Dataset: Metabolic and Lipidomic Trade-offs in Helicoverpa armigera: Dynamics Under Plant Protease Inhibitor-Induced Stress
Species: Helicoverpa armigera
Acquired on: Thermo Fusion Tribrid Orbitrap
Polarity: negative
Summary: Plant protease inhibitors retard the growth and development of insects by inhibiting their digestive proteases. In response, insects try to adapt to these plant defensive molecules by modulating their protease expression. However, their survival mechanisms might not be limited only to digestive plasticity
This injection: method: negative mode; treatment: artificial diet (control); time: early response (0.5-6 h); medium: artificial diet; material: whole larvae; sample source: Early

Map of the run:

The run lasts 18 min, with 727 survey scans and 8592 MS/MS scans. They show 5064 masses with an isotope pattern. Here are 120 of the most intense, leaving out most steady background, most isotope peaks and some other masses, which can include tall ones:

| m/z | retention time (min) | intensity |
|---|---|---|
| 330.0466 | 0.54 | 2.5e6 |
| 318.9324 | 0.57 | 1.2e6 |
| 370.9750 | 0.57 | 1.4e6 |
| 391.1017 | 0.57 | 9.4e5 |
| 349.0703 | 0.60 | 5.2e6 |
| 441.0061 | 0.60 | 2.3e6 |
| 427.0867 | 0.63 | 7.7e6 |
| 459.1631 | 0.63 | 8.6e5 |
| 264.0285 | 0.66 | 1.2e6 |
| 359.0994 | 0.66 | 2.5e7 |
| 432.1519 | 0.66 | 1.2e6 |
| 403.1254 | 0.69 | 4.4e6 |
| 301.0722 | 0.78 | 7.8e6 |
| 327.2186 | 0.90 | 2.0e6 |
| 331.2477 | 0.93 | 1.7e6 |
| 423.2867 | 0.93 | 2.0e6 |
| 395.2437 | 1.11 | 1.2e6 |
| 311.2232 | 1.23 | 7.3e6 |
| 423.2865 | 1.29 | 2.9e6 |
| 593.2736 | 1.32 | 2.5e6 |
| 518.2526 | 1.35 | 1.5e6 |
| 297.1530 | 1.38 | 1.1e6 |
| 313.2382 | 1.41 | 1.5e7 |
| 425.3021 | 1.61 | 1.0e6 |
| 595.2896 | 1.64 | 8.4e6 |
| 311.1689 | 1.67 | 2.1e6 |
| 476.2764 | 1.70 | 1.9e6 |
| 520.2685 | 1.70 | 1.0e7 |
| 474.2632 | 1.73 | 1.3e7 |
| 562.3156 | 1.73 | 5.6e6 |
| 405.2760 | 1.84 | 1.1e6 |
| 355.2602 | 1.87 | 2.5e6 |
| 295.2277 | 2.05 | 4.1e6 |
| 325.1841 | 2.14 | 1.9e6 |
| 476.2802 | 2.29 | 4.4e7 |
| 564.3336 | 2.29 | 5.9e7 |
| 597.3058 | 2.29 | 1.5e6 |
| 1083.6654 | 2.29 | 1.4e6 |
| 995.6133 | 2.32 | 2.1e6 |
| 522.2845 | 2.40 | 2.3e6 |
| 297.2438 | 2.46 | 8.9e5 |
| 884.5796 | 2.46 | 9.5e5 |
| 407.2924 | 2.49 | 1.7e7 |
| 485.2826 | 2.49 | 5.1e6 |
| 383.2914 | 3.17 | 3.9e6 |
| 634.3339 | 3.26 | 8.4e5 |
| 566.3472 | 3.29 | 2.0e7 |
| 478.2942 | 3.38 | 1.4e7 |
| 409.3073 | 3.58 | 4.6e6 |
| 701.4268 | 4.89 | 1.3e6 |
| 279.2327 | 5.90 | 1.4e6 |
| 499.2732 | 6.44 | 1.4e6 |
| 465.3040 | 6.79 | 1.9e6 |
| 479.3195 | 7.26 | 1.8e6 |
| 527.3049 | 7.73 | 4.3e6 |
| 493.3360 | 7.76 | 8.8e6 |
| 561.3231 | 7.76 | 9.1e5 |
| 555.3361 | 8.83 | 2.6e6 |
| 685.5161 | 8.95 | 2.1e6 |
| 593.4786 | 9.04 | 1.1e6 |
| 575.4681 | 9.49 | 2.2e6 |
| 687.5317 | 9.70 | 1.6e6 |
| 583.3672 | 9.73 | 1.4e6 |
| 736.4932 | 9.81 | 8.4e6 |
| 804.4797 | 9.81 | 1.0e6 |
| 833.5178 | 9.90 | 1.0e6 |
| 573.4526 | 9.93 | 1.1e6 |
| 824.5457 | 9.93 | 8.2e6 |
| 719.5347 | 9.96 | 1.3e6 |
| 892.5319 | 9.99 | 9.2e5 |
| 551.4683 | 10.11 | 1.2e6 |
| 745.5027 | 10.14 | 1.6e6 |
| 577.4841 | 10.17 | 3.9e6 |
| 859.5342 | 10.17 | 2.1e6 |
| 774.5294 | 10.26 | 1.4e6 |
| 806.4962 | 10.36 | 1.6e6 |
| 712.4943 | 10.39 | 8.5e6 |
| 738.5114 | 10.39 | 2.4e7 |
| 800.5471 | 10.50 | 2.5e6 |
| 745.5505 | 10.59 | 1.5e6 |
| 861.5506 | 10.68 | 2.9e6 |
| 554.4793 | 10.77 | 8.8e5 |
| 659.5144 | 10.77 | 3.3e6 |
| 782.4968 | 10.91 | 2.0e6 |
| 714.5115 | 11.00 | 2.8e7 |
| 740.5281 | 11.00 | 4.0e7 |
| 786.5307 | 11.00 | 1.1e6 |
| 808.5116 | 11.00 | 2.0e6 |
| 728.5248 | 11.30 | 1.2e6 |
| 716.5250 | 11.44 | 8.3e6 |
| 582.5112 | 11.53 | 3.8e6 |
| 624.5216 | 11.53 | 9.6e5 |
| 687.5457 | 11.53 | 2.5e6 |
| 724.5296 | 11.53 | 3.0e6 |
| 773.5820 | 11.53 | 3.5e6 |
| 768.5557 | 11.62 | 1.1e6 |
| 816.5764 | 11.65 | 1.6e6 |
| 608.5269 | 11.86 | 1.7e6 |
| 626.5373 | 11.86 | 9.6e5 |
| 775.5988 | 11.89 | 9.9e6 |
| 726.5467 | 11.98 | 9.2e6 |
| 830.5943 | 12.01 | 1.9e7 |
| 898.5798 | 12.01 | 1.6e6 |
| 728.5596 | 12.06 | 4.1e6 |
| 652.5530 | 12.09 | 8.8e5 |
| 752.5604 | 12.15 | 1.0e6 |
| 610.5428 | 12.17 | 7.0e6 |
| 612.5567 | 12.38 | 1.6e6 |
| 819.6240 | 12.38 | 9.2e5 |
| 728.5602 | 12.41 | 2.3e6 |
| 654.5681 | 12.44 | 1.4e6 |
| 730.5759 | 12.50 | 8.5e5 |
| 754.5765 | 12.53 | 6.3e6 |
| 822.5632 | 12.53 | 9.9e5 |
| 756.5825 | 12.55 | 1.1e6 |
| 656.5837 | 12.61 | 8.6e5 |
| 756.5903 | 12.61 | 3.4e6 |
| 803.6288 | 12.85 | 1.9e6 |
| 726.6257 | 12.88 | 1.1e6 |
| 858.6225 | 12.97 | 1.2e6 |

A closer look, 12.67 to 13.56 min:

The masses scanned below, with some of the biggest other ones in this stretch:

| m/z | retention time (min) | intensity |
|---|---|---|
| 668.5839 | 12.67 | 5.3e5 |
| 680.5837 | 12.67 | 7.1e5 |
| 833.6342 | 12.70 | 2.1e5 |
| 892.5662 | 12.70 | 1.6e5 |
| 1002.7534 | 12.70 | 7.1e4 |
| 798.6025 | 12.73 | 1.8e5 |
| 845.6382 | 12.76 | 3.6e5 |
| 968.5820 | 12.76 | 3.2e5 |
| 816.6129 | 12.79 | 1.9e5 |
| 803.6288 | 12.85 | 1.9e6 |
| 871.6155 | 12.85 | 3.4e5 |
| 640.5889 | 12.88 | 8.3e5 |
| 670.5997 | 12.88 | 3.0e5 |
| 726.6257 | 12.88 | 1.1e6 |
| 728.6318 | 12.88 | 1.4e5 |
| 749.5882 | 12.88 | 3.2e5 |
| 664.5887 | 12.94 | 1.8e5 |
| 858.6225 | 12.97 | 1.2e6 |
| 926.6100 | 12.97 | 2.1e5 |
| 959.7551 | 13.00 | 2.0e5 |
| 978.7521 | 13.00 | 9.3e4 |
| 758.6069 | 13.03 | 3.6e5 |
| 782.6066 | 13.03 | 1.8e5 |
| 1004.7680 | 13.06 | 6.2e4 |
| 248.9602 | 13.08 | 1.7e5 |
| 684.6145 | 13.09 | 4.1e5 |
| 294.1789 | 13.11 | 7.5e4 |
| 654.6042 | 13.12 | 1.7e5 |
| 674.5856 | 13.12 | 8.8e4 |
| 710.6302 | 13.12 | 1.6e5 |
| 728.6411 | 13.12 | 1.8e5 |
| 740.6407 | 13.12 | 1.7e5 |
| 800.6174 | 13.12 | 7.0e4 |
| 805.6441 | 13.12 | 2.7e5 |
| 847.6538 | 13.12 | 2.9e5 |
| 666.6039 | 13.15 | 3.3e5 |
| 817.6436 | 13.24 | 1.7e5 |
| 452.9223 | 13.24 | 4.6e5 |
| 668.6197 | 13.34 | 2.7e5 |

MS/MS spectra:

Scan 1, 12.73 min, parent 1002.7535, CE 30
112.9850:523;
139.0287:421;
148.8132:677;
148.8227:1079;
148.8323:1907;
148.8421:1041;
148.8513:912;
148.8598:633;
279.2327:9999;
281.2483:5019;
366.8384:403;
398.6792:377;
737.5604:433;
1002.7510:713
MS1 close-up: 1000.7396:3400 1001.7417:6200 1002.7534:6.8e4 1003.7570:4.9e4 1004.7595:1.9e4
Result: Assigned product ions: 281.2483 C18H33O2-, 279.2327 C18H31O2-. [M-H]- of C59H106NO9P; a weak lead is CCCCCC=CCC=CCCCCCCCC(=O)NCCOP(=O)(O)OCC(COC(=O)CCCCC=CCCCCCCCCCCC)OC(=O)CCCCCCCC=CC=CCCCCCC or something close to it. Likely class: Glycerophospholipids.

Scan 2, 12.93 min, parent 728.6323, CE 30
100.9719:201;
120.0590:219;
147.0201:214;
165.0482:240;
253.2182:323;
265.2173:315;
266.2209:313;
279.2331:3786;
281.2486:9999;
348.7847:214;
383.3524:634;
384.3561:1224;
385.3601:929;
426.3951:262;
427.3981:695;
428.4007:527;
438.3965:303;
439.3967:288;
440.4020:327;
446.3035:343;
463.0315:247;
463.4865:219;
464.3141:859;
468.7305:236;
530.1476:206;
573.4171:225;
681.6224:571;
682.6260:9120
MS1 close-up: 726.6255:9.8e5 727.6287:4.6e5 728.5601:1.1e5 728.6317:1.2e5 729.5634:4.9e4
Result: Mass differences fit CH2O2 to 682.6260. Ion formula C43H84NO7-; adduct and structure open. Likely class: Sphingolipids. The selected precursor is its M+2 isotope peak.

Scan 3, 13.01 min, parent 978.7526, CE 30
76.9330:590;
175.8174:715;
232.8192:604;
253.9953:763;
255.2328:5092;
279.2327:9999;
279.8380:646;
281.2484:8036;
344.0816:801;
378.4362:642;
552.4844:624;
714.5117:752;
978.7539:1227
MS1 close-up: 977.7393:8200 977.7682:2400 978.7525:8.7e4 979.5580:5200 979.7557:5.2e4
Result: Likely formula C57H106NO9P ([M-H]-, ion C57H105NO9P-). Likely class: Glycerophospholipids.
Candidates for C57H106NO9P [M-H]-, with the chance of each: CCCCCC=CCC=CCCCCCCCC(=O)OC(COC(=O)CCCCCCCCCCCCCCC)COP(=O)(O)OCCNC(=O)CCCCCCCCCC=CCCCCCC (19%); something else (81%)

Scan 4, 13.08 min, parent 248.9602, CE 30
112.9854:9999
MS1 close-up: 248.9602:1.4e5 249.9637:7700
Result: Reads as inorganic or metal-containing ion.

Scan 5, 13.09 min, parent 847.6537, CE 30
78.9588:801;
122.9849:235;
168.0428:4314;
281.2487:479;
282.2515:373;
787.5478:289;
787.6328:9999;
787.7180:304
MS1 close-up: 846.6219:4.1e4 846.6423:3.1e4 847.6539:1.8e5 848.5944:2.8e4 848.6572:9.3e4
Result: Mass differences fit C2H4O2 to 787.6328. Assigned ions: 787.6328 C44H88N2O7P-, 281.2487 C18H33O2-, 168.0428 C4H11NO4P-, 78.9588 O3P-. Likely the lipid SM 40:1;O3 (C45H91N2O7P, [M+HCOO]-).

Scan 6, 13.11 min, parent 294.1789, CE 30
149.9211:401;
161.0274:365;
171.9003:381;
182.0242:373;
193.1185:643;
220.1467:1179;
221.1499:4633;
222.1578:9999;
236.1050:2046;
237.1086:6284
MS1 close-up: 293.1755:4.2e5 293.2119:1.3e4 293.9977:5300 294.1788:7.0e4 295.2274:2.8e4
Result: Ion formula C17H25O4-; adduct and structure open. The selected precursor is its M+1 isotope peak.

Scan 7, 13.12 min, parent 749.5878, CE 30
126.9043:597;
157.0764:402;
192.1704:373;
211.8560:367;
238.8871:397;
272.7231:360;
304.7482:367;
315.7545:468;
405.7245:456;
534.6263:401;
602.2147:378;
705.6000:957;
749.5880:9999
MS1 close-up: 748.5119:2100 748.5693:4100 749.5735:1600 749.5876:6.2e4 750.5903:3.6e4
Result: Best ion formula, uncertain: C52H77O3-. A better scan would help confirm this.

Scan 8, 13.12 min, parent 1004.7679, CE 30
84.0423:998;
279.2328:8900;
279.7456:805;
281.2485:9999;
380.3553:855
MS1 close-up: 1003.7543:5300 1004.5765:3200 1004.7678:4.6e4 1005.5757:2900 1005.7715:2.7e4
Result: Assigned product ions: 281.2485 C18H33O2-, 279.2328 C18H31O2-. Best ion formula, uncertain: C59H107NO9P-.

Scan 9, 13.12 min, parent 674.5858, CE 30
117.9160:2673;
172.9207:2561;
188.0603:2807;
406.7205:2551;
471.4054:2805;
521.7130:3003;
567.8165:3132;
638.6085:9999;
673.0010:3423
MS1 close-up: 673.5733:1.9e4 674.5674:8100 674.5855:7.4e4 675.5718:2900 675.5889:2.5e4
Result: Mass differences fit HCl to 638.6085. Tentatively the lipid Cer 40:0;O3 (C40H81NO4, [M+Cl]-). Some main peaks are unassigned, so the spectrum may be mixed.

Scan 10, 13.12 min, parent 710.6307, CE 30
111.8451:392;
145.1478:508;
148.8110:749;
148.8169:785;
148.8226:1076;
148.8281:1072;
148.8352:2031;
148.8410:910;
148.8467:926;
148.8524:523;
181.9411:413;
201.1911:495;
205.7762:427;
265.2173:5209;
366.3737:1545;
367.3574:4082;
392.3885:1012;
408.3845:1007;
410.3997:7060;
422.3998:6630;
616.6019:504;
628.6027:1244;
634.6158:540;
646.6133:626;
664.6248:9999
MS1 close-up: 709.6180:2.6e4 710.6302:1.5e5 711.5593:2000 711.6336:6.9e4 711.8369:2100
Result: Assigned product ions: 664.6248 C42H82NO4-, 422.3998 C27H52NO2-, 410.3997 C26H52NO2-, 367.3574 C24H47O2-, 366.3737 C24H48NO-, 265.2173 C17H29O2-. Ion formula C43H84NO6-; adduct and structure open. Likely class: Sphingolipids.

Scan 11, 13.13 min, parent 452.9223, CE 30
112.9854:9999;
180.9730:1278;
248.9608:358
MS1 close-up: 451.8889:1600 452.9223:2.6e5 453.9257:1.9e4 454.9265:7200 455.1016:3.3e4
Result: Probably not a sample metabolite as such: salt cluster ion, C7H7O14Na6-.

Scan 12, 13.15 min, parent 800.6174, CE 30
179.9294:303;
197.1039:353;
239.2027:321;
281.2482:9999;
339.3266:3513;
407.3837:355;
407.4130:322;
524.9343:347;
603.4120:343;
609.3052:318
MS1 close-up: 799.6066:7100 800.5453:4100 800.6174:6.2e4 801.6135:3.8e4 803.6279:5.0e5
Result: Likely formula C45H88NO8P ([M-H]-, ion C45H87NO8P-). Likely class: Glycerophospholipids.

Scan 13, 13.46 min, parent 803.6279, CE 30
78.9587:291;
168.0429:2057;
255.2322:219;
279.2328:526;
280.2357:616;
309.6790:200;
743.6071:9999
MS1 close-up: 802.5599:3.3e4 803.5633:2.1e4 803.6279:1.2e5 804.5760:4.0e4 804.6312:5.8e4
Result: Level 3: SM 38:1;O2 | C43H87N2O6P | [M+HCOO]-.

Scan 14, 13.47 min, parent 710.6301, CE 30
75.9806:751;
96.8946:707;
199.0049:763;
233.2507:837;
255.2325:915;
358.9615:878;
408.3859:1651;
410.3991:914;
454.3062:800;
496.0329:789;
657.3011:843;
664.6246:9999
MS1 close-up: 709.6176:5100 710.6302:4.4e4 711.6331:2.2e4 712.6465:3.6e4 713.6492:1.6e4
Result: Ion formula C43H84NO6-; adduct and structure open.

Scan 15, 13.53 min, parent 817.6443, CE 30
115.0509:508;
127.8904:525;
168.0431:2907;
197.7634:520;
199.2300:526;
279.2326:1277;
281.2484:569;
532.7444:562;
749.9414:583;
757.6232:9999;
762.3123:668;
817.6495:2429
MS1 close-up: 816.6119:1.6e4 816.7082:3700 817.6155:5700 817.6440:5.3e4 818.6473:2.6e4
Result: SM 39:1;O2, C44H89N2O6P, [M+HCOO]-; sphingomyelin by its class-specific fragments.

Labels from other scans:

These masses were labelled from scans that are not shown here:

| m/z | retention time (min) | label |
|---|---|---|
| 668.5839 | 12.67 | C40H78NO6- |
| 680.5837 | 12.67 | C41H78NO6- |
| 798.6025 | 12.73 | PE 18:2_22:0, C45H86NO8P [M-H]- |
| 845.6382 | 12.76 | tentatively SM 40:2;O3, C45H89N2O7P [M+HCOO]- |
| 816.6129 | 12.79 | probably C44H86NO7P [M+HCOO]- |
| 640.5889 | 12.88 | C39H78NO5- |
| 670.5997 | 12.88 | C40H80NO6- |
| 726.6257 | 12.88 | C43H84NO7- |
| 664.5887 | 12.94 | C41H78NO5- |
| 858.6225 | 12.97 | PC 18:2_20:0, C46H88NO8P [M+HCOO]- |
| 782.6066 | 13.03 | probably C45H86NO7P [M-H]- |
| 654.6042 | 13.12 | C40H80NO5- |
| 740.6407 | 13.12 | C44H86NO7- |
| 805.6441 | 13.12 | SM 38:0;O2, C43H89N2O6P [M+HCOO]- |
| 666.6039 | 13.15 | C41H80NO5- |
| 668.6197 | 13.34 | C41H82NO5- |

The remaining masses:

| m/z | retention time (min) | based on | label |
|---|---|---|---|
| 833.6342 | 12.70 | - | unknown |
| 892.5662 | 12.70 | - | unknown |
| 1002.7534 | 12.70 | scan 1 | tentatively CCCCCC=CCC=CCCCCCCCC(=O)NCCOP(=O)(O)OCC(COC(=O)CCCCC=CCCCCCCCCCCC)OC(=O)CCCCCCCC=CC=CCCCCCC or an isomer, C59H106NO9P [M-H]- |
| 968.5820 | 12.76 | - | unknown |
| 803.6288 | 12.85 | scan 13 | SM 38:1;O2, C43H87N2O6P [M+HCOO]- |
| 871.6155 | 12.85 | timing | probably [M+HCOO+HCOONa]- of the molecule that gives 803.6288 (SM 38:1;O2) |
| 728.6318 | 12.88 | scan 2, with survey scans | probably an isotope peak of 726.6257 |
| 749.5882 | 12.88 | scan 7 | tentatively C52H77O3- |
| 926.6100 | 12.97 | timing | probably [M+HCOO+HCOONa]- of the molecule that gives 858.6225 (PC 18:2_20:0) |
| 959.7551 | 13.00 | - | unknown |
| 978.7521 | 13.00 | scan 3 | probably C57H106NO9P [M-H]- |
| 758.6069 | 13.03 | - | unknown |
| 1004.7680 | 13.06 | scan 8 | tentatively C59H107NO9P- |
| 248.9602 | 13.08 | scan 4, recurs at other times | probably an inorganic or metal-containing ion (perhaps background, or a peak's tail) |
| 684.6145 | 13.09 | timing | probably [M+HCOO]- of the molecule that gives 674.5856 (tentatively Cer 40:0;O3) |
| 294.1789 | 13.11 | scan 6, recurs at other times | perhaps an isotope peak of C17H25O4- (perhaps background, or a peak's tail) |
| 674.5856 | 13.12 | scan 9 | tentatively Cer 40:0;O3, C40H81NO4 [M+Cl]- (the spectrum may be mixed) |
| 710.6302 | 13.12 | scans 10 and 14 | C43H84NO6- |
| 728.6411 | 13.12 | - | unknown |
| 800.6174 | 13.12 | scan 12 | probably C45H88NO8P [M-H]- |
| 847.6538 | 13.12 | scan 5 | likely SM 40:1;O3, C45H91N2O7P [M+HCOO]- |
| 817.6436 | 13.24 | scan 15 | SM 39:1;O2, C44H89N2O6P [M+HCOO]- |
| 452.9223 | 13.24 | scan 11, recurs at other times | probably a salt cluster ion (perhaps background, or a peak's tail) |

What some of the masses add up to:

- At 12.85 min, 2 masses probably come from one molecule, SM 38:1;O2 (C43H87N2O6P): 803.6288 [M+HCOO]- and 871.6155 [M+HCOO+HCOONa]-.
- At 12.97 min, 2 masses probably come from one molecule, PC 18:2_20:0 (C46H88NO8P): 858.6225 [M+HCOO]- and 926.6100 [M+HCOO+HCOONa]-.
- At 13.12 min, 2 masses probably come from one molecule, tentatively Cer 40:0;O3 (C40H81NO4): 674.5856 [M+Cl]- and 684.6145 [M+HCOO]-.